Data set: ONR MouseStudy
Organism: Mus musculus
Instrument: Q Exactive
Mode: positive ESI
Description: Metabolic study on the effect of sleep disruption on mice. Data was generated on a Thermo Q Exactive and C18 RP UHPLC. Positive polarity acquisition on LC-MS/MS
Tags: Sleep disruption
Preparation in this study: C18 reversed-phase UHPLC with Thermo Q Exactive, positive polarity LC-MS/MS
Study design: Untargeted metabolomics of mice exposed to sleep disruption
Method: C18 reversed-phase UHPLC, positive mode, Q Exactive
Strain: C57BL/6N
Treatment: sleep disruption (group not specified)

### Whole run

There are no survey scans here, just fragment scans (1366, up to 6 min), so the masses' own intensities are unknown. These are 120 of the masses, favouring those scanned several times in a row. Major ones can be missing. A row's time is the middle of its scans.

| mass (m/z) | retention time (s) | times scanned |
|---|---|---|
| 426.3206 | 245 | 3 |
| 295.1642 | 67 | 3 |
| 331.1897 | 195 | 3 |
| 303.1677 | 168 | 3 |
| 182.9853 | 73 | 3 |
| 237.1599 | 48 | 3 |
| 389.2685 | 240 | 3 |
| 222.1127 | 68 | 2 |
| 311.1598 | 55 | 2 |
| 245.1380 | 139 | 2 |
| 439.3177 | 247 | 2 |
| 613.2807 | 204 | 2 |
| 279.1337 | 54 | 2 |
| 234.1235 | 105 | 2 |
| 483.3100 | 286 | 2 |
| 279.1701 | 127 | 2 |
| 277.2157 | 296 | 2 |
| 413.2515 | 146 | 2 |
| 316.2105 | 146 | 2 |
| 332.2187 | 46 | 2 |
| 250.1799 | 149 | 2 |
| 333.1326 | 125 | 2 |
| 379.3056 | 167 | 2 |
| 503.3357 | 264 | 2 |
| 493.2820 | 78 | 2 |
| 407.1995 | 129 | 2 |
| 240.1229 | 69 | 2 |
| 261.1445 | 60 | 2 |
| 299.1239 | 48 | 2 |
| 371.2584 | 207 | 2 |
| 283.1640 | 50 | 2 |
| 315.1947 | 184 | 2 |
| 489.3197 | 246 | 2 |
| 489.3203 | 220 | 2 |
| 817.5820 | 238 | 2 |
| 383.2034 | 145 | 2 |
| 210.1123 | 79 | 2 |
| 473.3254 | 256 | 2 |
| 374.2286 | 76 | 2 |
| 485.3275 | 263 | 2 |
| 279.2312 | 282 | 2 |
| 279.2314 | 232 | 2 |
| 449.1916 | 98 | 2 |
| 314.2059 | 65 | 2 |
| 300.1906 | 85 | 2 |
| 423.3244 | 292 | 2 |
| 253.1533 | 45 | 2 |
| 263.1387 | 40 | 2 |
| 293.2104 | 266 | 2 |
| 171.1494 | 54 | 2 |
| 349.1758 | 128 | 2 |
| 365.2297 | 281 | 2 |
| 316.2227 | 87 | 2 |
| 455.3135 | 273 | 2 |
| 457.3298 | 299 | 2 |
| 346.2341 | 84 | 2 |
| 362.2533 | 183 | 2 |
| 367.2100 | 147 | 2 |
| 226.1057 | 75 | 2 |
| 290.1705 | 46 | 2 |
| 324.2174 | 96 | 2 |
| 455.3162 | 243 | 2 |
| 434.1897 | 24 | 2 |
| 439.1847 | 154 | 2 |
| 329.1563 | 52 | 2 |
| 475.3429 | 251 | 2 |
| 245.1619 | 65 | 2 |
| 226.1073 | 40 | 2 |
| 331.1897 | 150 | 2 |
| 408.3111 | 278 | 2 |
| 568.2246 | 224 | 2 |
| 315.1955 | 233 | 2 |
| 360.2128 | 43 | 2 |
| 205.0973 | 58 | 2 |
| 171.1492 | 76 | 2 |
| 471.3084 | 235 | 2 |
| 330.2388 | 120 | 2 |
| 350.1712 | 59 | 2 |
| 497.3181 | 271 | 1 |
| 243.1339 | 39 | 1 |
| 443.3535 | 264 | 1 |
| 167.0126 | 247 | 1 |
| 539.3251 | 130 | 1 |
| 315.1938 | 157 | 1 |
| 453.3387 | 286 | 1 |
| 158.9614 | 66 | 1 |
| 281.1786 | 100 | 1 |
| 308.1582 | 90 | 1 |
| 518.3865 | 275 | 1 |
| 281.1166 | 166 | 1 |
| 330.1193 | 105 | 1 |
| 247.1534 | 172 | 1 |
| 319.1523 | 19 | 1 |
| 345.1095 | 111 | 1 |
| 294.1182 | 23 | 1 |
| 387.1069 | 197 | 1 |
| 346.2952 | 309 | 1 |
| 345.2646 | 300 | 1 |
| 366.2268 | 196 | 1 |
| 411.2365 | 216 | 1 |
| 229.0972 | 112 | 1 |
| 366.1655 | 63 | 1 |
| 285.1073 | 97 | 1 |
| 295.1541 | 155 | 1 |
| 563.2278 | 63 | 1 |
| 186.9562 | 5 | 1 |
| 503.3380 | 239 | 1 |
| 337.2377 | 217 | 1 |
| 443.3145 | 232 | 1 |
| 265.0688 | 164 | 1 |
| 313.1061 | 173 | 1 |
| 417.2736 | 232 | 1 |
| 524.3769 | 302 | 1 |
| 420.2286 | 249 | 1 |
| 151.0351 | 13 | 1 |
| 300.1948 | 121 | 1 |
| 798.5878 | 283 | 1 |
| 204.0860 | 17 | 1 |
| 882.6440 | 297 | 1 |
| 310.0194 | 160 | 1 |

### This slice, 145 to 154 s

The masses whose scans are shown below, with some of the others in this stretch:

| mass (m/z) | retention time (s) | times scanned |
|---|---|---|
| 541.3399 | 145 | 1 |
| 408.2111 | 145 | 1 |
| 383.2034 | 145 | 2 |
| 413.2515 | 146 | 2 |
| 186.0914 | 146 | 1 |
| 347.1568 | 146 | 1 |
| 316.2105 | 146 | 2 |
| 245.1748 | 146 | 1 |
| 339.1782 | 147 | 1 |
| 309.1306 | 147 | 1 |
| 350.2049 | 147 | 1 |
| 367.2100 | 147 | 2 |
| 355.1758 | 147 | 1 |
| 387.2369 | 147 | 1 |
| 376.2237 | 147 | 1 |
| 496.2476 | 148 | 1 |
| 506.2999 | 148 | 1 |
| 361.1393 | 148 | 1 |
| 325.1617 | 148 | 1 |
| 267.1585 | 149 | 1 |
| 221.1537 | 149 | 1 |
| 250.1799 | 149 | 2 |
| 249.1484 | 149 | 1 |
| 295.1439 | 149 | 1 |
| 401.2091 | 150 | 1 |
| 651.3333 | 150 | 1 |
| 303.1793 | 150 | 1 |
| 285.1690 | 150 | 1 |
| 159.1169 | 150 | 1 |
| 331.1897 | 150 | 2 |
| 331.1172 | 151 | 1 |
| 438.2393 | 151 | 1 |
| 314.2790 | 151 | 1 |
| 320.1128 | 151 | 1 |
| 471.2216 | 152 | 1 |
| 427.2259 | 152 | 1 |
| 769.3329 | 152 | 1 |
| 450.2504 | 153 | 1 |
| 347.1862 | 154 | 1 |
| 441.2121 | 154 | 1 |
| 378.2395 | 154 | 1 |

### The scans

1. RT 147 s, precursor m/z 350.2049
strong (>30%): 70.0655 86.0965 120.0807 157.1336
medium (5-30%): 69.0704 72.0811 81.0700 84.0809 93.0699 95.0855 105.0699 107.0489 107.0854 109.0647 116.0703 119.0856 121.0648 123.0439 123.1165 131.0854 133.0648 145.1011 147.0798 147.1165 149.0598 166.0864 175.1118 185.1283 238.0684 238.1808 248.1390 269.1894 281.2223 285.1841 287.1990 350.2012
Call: C18H28N3O4+; most likely C18H27N3O4 as [M+H]+. No structure assigned. Class: Polypeptides.
Peaks: 69.0704 C5H9+; 70.0655 C4H8N+; 72.0811 C4H10N+; 81.0700 C6H9+; 84.0809 C5H10N+; 86.0965 C5H12N+; 93.0699 C7H9+; 95.0855 C7H11+; 105.0699 C8H9+; 107.0489 C7H7O+; 107.0854 C8H11+; 109.0647 C7H9O+; 116.0703 C5H10NO2+; 119.0856 C9H11+; 120.0807 C8H10N+; 121.0648 C8H9O+; 123.0439 C7H7O2+; 123.1165 C9H15+; 131.0854 C10H11+; 133.0648 C9H9O+; 145.1011 C11H13+; 147.0798 C10H11O+; 147.1165 C11H15+; 149.0598 C9H9O2+; 157.1336 C8H17N2O+ (C10H11NO3 lost); 166.0864 C9H12NO2+ (C9H16N2O2 lost); 175.1118 C12H15O+ (C6H13N3O3 lost); 185.1283 C9H17N2O2+ (C9H11NO2 lost); 238.1808 C14H24NO2+ (C4H4N2O2 lost); 248.1390 C13H18N3O2+ (C5H10O2 lost)
Chance of each structure for C18H27N3O4 [M+H]+: 0.08 Ala-Ile-Phe, CCC(C)C(NC(=O)C(C)N)C(=O)NC(Cc1ccccc1)C(=O)O; 0.05 Leu-Ala-Phe, CC(C)CC(N)C(=O)NC(C)C(=O)NC(Cc1ccccc1)C(=O)O; 0.87 something else

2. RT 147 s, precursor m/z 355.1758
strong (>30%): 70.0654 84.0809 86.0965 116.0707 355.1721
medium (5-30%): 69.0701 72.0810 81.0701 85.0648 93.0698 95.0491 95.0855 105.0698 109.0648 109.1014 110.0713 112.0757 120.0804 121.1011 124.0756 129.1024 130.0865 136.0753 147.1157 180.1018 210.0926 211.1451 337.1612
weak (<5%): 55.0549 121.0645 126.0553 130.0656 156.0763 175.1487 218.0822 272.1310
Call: Fragments with one fitting formula: 156.0763 C6H10N3O2+, 130.0865 C6H12NO2+, 130.0656 C9H8N+, 126.0553 C6H8NO2+, 120.0804 C8H10N+, 116.0707 C5H10NO2+, 109.1014 C8H13+, 105.0698 C8H9+, 95.0855 C7H11+, 93.0698 C7H9+, 86.0965 C5H12N+, 84.0809 C5H10N+, 81.0701 C6H9+, 72.0810 C4H10N+, 70.0654 C4H8N+, 69.0701 C5H9+, 55.0549 C4H7+. Candidate ion formulas, none certain: C19H23N4O3+, score 0.25. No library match.

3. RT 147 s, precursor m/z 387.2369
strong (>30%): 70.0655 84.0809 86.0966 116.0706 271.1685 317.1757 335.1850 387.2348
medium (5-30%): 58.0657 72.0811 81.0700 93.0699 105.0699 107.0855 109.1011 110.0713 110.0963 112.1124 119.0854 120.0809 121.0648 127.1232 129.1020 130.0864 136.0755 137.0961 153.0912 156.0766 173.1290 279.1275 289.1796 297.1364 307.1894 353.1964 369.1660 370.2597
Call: Fragments with one fitting formula: 127.1232 C7H15N2+, 120.0809 C8H10N+, 119.0854 C9H11+, 116.0706 C5H10NO2+, 112.1124 C7H14N+, 110.0963 C7H12N+, 109.1011 C8H13+, 107.0855 C8H11+, 105.0699 C8H9+, 93.0699 C7H9+, 86.0966 C5H12N+, 84.0809 C5H10N+, 81.0700 C6H9+, 72.0811 C4H10N+, 70.0655 C4H8N+, 58.0657 C3H8N+. No confident formula. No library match.

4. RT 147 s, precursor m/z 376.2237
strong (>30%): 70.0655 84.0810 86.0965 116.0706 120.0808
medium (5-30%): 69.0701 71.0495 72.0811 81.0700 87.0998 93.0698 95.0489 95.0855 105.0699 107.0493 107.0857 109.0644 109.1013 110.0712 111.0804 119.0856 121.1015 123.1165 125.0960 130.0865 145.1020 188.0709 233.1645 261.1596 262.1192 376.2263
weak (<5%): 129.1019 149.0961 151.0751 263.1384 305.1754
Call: C20H30N3O4+; most likely C20H29N3O4 as [M+H]+. No structure assigned.
Peaks: 69.0701 C5H9+; 70.0655 C4H8N+; 71.0495 C4H7O+; 72.0811 C4H10N+; 81.0700 C6H9+; 84.0810 C5H10N+; 86.0965 C5H12N+; 93.0698 C7H9+; 95.0489 C6H7O+; 95.0855 C7H11+; 105.0699 C8H9+; 107.0493 C7H7O+; 107.0857 C8H11+; 109.0644 C7H9O+; 109.1013 C8H13+; 110.0712 C5H8N3+; 111.0804 C7H11O+; 116.0706 C5H10NO2+; 119.0856 C9H11+; 120.0808 C8H10N+; 123.1165 C9H15+; 125.0960 C8H13O+; 129.1019 C6H13N2O+; 130.0865 C6H12NO2+; 145.1020 C11H13+; 149.0961 C10H13O+; 151.0751 C9H11O2+; 188.0709 C11H10NO2+ (C9H20N2O2 lost); 233.1645 C14H21N2O+ (C6H9NO3 lost); 261.1596 C15H21N2O2+ (C5H9NO2 lost); 262.1192 C13H16N3O3+ (C7H14O lost); 263.1384 C14H19N2O3+ (C6H11NO lost); 305.1754 C18H25O4+ (C2H5N3 lost); 376.2263 C20H30N3O4+ (precursor)
Chance of each structure for C20H29N3O4 [M+H]+: 0.19 Ile-Phe-Pro, CCC(C)C(N)C(=O)NC(Cc1ccccc1)C(=O)N1CCCC1C(=O)O; 0.09 Leu-Phe-Pro, CC(C)CC(N)C(=O)NC(Cc1ccccc1)C(=O)N1CCCC1C(=O)O; 0.05 Phe-Ile-Pro, CCC(C)C(NC(=O)C(N)Cc1ccccc1)C(=O)N1CCCC1C(=O)O; 0.67 something else

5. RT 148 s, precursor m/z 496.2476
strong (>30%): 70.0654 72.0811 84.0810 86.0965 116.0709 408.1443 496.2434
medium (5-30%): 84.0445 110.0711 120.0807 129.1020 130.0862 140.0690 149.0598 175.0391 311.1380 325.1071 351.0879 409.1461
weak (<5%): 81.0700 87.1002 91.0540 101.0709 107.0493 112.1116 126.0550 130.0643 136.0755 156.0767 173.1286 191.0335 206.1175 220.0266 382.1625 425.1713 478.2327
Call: Tentative composition C27H34N3O6+.
Peaks: 70.0654 C4H8N+; 72.0811 C4H10N+; 81.0700 C6H9+; 84.0445 C4H6NO+; 84.0810 C5H10N+; 86.0965 C5H12N+; 91.0540 C7H7+; 101.0709 C4H9N2O+; 107.0493 C7H7O+; 110.0711 C5H8N3+; 112.1116 C7H14N+; 116.0709 C5H10NO2+; 120.0807 C8H10N+; 126.0550 C6H8NO2+; 129.1020 C6H13N2O+; 130.0643 C9H8N+; 130.0862 C6H12NO2+; 136.0755 C8H10NO+; 149.0598 C9H9O2+; 156.0767 C6H10N3O2+; 173.1286 C8H17N2O2+; 175.0391 C10H7O3+; 191.0335 C10H7O4+; 206.1175 C12H16NO2+; 311.1380 C18H19N2O3+ (C9H15NO3 lost); 325.1071 C19H17O5+ (C8H17N3O lost); 351.0879 C20H15O6+ (C7H19N3 lost); 382.1625 C22H24NO5+ (C5H10N2O lost); 408.1443 C23H22NO6+ (C4H12N2 lost); 425.1713 C23H25N2O6+ (C4H9N lost); 478.2327 C27H32N3O5+ (H2O lost); 496.2434 C27H34N3O6+ (precursor)
Chance of each structure for C27H33N3O6 [M+H]+: 0.09 COc1c2ccc(c1OC)Oc1cc(ccc1O)C=CC(=O)NCCCNCCCCNC(=O)C=C2; 0.05 COc1cc2cc(OC)c1C=CC(=O)NCCCCNCCCNC(=O)C=Cc1ccc(O)c(c1)O2; 0.04 COc1cc2ccc1Oc1cc(cc(OC)c1O)C=CC(=O)NCCCCNCCCNC(=O)C=C2 (in silico); 0.82 something else

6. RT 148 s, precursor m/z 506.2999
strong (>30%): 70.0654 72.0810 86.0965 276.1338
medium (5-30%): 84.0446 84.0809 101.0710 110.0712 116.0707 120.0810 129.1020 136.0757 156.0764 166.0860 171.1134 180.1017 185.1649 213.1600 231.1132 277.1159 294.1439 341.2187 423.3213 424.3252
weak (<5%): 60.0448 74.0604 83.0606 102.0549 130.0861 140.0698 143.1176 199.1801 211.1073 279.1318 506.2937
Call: C25H40N5O6+; most likely C25H39N5O6 as [M+H]+. No structure assigned. Class: Polypeptides.
Peaks: 70.0654 C4H8N+; 72.0810 C4H10N+; 84.0446 C4H6NO+; 84.0809 C5H10N+; 86.0965 C5H12N+; 101.0710 C4H9N2O+; 110.0712 C5H8N3+; 116.0707 C5H10NO2+; 120.0810 C8H10N+; 129.1020 C6H13N2O+; 130.0861 C6H12NO2+; 136.0757 C8H10NO+; 143.1176 C7H15N2O+; 156.0764 C6H10N3O2+; 166.0860 C9H12NO2+; 171.1134 C8H15N2O2+; 180.1017 C10H14NO2+; 185.1649 C10H21N2O+; 199.1801 C11H23N2O+; 213.1600 C11H21N2O2+; 231.1132 C13H15N2O2+; 276.1338 C14H18N3O3+; 277.1159 C9H17N4O6+; 294.1439 C14H20N3O4+; 341.2187 C16H29N4O4+ (C9H11NO2 lost); 506.2937 C25H40N5O6+ (precursor)
Chance of each structure for C25H39N5O6 [M+H]+: 0.20 CCC(C)C(N)C(=O)NC(C(=O)NC(CCC(N)=O)C(=O)NC(Cc1ccccc1)C(=O)O)C(C)C (in silico); 0.80 something else

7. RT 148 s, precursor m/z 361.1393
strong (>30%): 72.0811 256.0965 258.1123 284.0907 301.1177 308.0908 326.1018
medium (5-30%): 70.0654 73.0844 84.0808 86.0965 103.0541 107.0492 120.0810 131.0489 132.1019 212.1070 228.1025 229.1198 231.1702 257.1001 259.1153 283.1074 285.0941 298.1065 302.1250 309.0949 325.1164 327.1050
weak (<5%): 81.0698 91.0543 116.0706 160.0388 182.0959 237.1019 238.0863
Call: Tentative composition C18H21N2O6+. Another ion of the same compound would help confirm this.
Peaks: 70.0654 C4H8N+; 72.0811 C4H10N+; 81.0698 C6H9+; 84.0808 C5H10N+; 86.0965 C5H12N+; 91.0543 C7H7+; 103.0541 C8H7+; 107.0492 C7H7O+; 116.0706 C5H10NO2+; 120.0810 C8H10N+; 131.0489 C9H7O+; 132.1019 C6H14NO2+; 160.0388 C9H6NO2+; 182.0959 C13H12N+ (C5H9NO6 lost); 212.1070 C14H14NO+ (C4H7NO5 lost); 228.1025 C14H14NO2+ (C4H7NO4 lost); 237.1019 C15H13N2O+ (C3H8O5 lost); 238.0863 C15H12NO2+ (C3H9NO4 lost); 256.0965 C15H14NO3+ (C3H7NO3 lost); 258.1123 C15H16NO3+ (C3H5NO3 lost); 283.1074 C16H15N2O3+ (C2H6O3 lost); 284.0907 C16H14NO4+ (C2H7NO2 lost); 298.1065 C17H16NO4+ (CH5NO2 lost); 301.1177 C16H17N2O4+ (C2H4O2 lost); 308.0908 C18H14NO4+ (2 H2O + NH3 lost); 325.1164 C18H17N2O4+ (2 H2O lost); 326.1018 C18H16NO5+ (H2O + NH3 lost)

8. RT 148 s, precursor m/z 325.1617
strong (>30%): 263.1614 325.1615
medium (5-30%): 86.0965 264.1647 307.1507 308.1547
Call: Losses from the precursor: H2O to 307.1507. Fragments with one fitting formula: 86.0965 C5H12N+. Candidate ion formulas, none certain: C12H25N2O8+, score 0.10. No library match.

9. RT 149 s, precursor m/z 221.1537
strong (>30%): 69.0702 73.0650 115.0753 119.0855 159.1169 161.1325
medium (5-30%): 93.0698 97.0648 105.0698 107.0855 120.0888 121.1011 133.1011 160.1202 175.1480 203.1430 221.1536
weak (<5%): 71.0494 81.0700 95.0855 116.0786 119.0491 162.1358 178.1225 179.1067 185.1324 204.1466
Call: C14H21O2+; most likely C14H20O2 as [M+H]+. No structure assigned.
Peaks: 69.0702 C5H9+ (C9H12O2 lost); 73.0650 C4H9O+ (C10H12O lost); 81.0700 C6H9+ (C8H12O2 lost); 93.0698 C7H9+ (C7H12O2 lost); 95.0855 C7H11+ (C7H10O2 lost); 97.0648 C6H9O+ (C8H12O lost); 105.0698 C8H9+ (C6H12O2 lost); 107.0855 C8H11+ (C6H10O2 lost); 115.0753 C6H11O2+ (C8H10 lost); 119.0855 C9H11+ (C5H10O2 lost); 133.1011 C10H13+ (C4H8O2 lost); 159.1169 C12H15+ (C2H6O2 lost); 161.1325 C12H17+ (C2H4O2 lost); 175.1480 C13H19+ (CH2O2 lost); 179.1067 C11H15O2+ (C3H6 lost); 203.1430 C14H19O+ (H2O lost); 221.1536 C14H21O2+ (precursor)

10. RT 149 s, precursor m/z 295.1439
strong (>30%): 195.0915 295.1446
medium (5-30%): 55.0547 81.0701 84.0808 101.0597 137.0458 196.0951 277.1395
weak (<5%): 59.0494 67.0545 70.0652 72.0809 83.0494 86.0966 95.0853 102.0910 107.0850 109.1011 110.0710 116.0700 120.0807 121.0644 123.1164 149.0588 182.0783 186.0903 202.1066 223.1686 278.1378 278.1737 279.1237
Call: Candidate ion formulas, none certain: C18H19N2O2+, score 0.59. Top candidate: [M+H]+ of C18H18N2O2. Assuming C18H19N2O2+: peaks explained: 195.0915 C13H11N2+, 149.0588 C9H9O2+, 109.1011 C8H13+, 107.0850 C8H11+, 102.0910 C5H12NO+, 101.0597 C5H9O2+, 95.0853 C7H11+, 86.0966 C5H12N+, 84.0808 C5H10N+, 83.0494 C5H7O+, 81.0701 C6H9+, 72.0809 C4H10N+, 70.0652 C4H8N+, 67.0545 C5H7+, 59.0494 C3H7O+, 55.0547 C4H7+. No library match.

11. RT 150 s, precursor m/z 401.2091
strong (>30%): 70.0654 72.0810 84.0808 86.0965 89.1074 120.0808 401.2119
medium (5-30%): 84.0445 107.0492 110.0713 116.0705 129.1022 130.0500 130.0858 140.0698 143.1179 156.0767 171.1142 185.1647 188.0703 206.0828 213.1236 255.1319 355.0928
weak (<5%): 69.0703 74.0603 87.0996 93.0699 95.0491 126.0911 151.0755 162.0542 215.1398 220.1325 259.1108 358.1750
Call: Fragments with one fitting formula: 130.0500 C5H8NO3+, 120.0808 C8H10N+, 116.0705 C5H10NO2+, 89.1074 C4H13N2+, 86.0965 C5H12N+, 84.0808 C5H10N+, 84.0445 C4H6NO+, 72.0810 C4H10N+, 70.0654 C4H8N+. No confident formula. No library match.

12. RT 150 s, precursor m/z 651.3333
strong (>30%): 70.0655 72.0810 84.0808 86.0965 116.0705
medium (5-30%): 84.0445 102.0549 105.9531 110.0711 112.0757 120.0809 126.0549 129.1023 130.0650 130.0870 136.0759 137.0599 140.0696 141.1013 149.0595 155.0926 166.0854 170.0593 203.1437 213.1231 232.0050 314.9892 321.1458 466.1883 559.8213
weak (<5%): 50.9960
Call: Fragments with one fitting formula: 136.0759 C8H10NO+, 130.0870 C6H12NO2+, 130.0650 C9H8N+, 120.0809 C8H10N+, 116.0705 C5H10NO2+, 102.0549 C4H8NO2+, 86.0965 C5H12N+, 84.0808 C5H10N+, 84.0445 C4H6NO+, 72.0810 C4H10N+, 70.0655 C4H8N+. No confident formula. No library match.

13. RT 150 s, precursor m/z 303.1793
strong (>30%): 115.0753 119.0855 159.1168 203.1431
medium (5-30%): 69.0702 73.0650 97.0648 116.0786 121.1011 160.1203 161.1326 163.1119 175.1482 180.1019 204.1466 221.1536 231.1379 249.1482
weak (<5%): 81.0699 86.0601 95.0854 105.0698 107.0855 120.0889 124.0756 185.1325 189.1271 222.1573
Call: C15H27O6+; most likely C15H26O6 as [M+H]+. No structure assigned.
Peaks: 69.0702 C5H9+; 73.0650 C4H9O+; 97.0648 C6H9O+; 115.0753 C6H11O2+ (C9H16O4 lost); 119.0855 C9H11+; 159.1168 C12H15+; 161.1326 C12H17+; 163.1119 C11H15O+; 175.1482 C13H19+; 185.1325 C14H17+; 189.1271 C13H17O+; 203.1431 C14H19O+; 221.1536 C14H21O2+; 231.1379 C15H19O2+; 249.1482 C15H21O3+ (3 H2O lost)

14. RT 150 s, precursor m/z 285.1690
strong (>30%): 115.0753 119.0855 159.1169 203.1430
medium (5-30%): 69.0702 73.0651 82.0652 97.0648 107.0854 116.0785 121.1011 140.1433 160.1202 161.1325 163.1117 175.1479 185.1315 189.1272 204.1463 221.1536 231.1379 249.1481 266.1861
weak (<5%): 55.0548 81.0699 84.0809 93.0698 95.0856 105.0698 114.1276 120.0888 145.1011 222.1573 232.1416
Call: Comes out with scan 13, and the two masses fit one molecule, C15H26O6, as [M+H]+ there and [M+H-H2O]+ here. So this ion is probably C15H25O5+.
Peaks: 69.0702 C5H9+; 73.0651 C4H9O+; 81.0699 C6H9+; 95.0856 C7H11+ (C8H14O5 lost); 97.0648 C6H9O+ (C9H16O4 lost); 105.0698 C8H9+ (C7H16O5 lost); 107.0854 C8H11+ (C7H14O5 lost); 115.0753 C6H11O2+ (C9H14O3 lost); 119.0855 C9H11+ (C6H14O5 lost); 159.1169 C12H15+; 161.1325 C12H17+ (C3H8O5 lost); 163.1117 C11H15O+ (C4H10O4 lost); 175.1479 C13H19+ (C2H6O5 lost); 185.1315 C14H17+; 189.1272 C13H17O+; 203.1430 C14H19O+; 221.1536 C14H21O2+ (CH2O2 + H2O lost); 231.1379 C15H19O2+ (3 H2O lost); 249.1481 C15H21O3+ (2 H2O lost)

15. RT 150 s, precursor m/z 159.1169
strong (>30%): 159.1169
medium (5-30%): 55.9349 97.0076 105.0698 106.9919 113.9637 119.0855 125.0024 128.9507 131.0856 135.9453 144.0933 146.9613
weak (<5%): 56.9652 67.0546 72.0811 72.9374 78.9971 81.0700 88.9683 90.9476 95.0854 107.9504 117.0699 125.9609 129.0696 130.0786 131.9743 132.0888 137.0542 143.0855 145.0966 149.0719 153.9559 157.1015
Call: Tentative composition C12H15+.

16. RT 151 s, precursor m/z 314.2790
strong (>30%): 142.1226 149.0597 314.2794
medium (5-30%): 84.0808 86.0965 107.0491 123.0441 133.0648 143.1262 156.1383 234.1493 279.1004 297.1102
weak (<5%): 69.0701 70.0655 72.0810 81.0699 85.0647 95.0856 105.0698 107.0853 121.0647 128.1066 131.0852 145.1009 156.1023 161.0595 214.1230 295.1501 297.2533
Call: Candidate ion formulas, none certain: C17H36N3O2+, score 0.85. Top candidate: [M+H]+ of C17H35N3O2. Assuming C17H36N3O2+: peaks explained: 156.1383 C9H18NO+, 156.1023 C8H14NO2+, 149.0597 C9H9O2+, 142.1226 C8H16NO+, 133.0648 C9H9O+, 123.0441 C7H7O2+, 107.0853 C8H11+, 107.0491 C7H7O+, 105.0698 C8H9+, 86.0965 C5H12N+, 85.0647 C5H9O+, 84.0808 C5H10N+, 81.0699 C6H9+, 72.0810 C4H10N+, 70.0655 C4H8N+. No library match.

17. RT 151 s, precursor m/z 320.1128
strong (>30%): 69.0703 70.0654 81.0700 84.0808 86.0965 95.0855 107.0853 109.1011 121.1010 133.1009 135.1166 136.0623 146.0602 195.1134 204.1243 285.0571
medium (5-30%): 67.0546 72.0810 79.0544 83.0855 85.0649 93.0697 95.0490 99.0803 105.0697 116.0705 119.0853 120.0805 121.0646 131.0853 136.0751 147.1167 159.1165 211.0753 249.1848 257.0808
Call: Tentative composition C16H18NO6+.
Peaks: 67.0546 C5H7+; 69.0703 C5H9+; 70.0654 C4H8N+; 72.0810 C4H10N+; 79.0544 C6H7+; 81.0700 C6H9+; 83.0855 C6H11+; 84.0808 C5H10N+; 85.0649 C5H9O+; 86.0965 C5H12N+; 93.0697 C7H9+; 95.0490 C6H7O+; 95.0855 C7H11+; 99.0803 C6H11O+; 105.0697 C8H9+; 107.0853 C8H11+; 109.1011 C8H13+; 116.0705 C5H10NO2+; 119.0853 C9H11+; 120.0805 C8H10N+; 121.0646 C8H9O+ (C8H9NO5 lost); 131.0853 C10H11+ (C6H7NO6 lost); 133.1009 C10H13+ (C6H5NO6 lost); 135.1166 C10H15+ (C6H3NO6 lost); 136.0751 C8H10NO+ (C8H8O5 lost); 146.0602 C9H8NO+ (C7H10O5 lost); 147.1167 C11H15+ (C5H3NO6 lost); 159.1165 C12H15+ (C4H3NO6 lost); 211.0753 C14H11O2+ (C2H7NO4 lost); 257.0808 C15H13O4+ (CH5NO2 lost)

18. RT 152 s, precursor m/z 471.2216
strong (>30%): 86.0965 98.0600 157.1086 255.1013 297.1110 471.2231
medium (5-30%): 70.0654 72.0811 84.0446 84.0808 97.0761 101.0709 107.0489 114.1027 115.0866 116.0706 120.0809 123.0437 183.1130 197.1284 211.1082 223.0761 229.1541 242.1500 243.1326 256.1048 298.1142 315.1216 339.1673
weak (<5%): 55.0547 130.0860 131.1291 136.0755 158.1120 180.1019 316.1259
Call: Fragments with one fitting formula: 131.1291 C5H15N4+, 120.0809 C8H10N+, 116.0706 C5H10NO2+, 115.0866 C5H11N2O+, 101.0709 C4H9N2O+, 97.0761 C5H9N2+, 86.0965 C5H12N+, 84.0808 C5H10N+, 84.0446 C4H6NO+, 72.0811 C4H10N+, 70.0654 C4H8N+, 55.0547 C4H7+. No confident formula. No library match.

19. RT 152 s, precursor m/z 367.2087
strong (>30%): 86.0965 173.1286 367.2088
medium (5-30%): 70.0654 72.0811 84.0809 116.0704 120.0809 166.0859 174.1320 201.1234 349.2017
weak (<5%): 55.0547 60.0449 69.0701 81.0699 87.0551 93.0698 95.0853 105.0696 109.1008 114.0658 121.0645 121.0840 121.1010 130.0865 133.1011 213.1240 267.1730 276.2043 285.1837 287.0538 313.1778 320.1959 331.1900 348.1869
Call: Fragments with one fitting formula: 133.1011 C10H13+, 130.0865 C6H12NO2+, 120.0809 C8H10N+, 116.0704 C5H10NO2+, 114.0658 C4H8N3O+, 105.0696 C8H9+, 95.0853 C7H11+, 93.0698 C7H9+, 87.0551 C3H7N2O+, 86.0965 C5H12N+, 84.0809 C5H10N+, 81.0699 C6H9+, 72.0811 C4H10N+, 70.0654 C4H8N+, 69.0701 C5H9+, 60.0449 C2H6NO+. Candidate ion formulas, none certain: C15H31N2O8+, score 0.11; C16H27N6O4+, score 0.09. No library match.

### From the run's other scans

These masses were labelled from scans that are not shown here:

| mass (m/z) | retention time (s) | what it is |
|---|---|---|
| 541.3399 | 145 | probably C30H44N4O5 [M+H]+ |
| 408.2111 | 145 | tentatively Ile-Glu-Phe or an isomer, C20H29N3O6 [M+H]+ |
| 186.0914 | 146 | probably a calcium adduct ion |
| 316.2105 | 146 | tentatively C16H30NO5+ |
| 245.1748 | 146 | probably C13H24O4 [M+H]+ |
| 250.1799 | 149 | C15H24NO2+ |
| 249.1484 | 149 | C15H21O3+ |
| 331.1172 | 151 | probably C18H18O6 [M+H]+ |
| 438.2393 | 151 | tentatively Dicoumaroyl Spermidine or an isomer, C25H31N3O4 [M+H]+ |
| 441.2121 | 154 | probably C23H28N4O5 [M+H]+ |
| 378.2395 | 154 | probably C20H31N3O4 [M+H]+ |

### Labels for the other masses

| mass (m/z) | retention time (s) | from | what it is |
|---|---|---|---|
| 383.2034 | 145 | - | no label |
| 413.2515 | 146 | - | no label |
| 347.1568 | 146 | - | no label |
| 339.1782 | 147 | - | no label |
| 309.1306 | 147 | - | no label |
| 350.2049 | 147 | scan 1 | probably C18H27N3O4 [M+H]+ |
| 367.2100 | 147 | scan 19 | no label |
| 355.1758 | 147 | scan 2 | no label |
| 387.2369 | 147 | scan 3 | no label |
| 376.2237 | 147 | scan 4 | probably C20H29N3O4 [M+H]+ |
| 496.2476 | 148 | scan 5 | tentatively C27H34N3O6+ |
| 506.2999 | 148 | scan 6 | probably C25H39N5O6 [M+H]+ |
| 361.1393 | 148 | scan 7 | tentatively C18H21N2O6+ |
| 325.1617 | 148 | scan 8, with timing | probably [M+Na]+ of the molecule that gives 303.1793 (C15H26O6) |
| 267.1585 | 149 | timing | probably [M+H-2H2O]+ of the molecule that gives 303.1793 (C15H26O6) |
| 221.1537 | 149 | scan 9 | probably C14H20O2 [M+H]+ |
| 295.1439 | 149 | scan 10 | no label |
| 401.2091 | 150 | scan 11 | no label |
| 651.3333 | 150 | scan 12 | no label |
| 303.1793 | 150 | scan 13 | probably C15H26O6 [M+H]+ |
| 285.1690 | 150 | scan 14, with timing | probably [M+H-H2O]+ of the molecule that gives 303.1793 (C15H26O6) |
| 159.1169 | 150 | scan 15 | tentatively C12H15+ |
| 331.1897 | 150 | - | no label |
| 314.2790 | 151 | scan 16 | no label |
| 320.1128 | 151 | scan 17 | tentatively C16H18NO6+ |
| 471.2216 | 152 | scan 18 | no label |
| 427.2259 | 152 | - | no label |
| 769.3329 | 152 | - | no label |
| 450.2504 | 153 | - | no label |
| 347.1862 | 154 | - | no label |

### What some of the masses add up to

- At 150 s, 4 masses probably come from one molecule, C15H26O6: 303.1793 [M+H]+, 325.1617 [M+Na]+, 285.1690 [M+H-H2O]+ and 267.1585 [M+H-2H2O]+.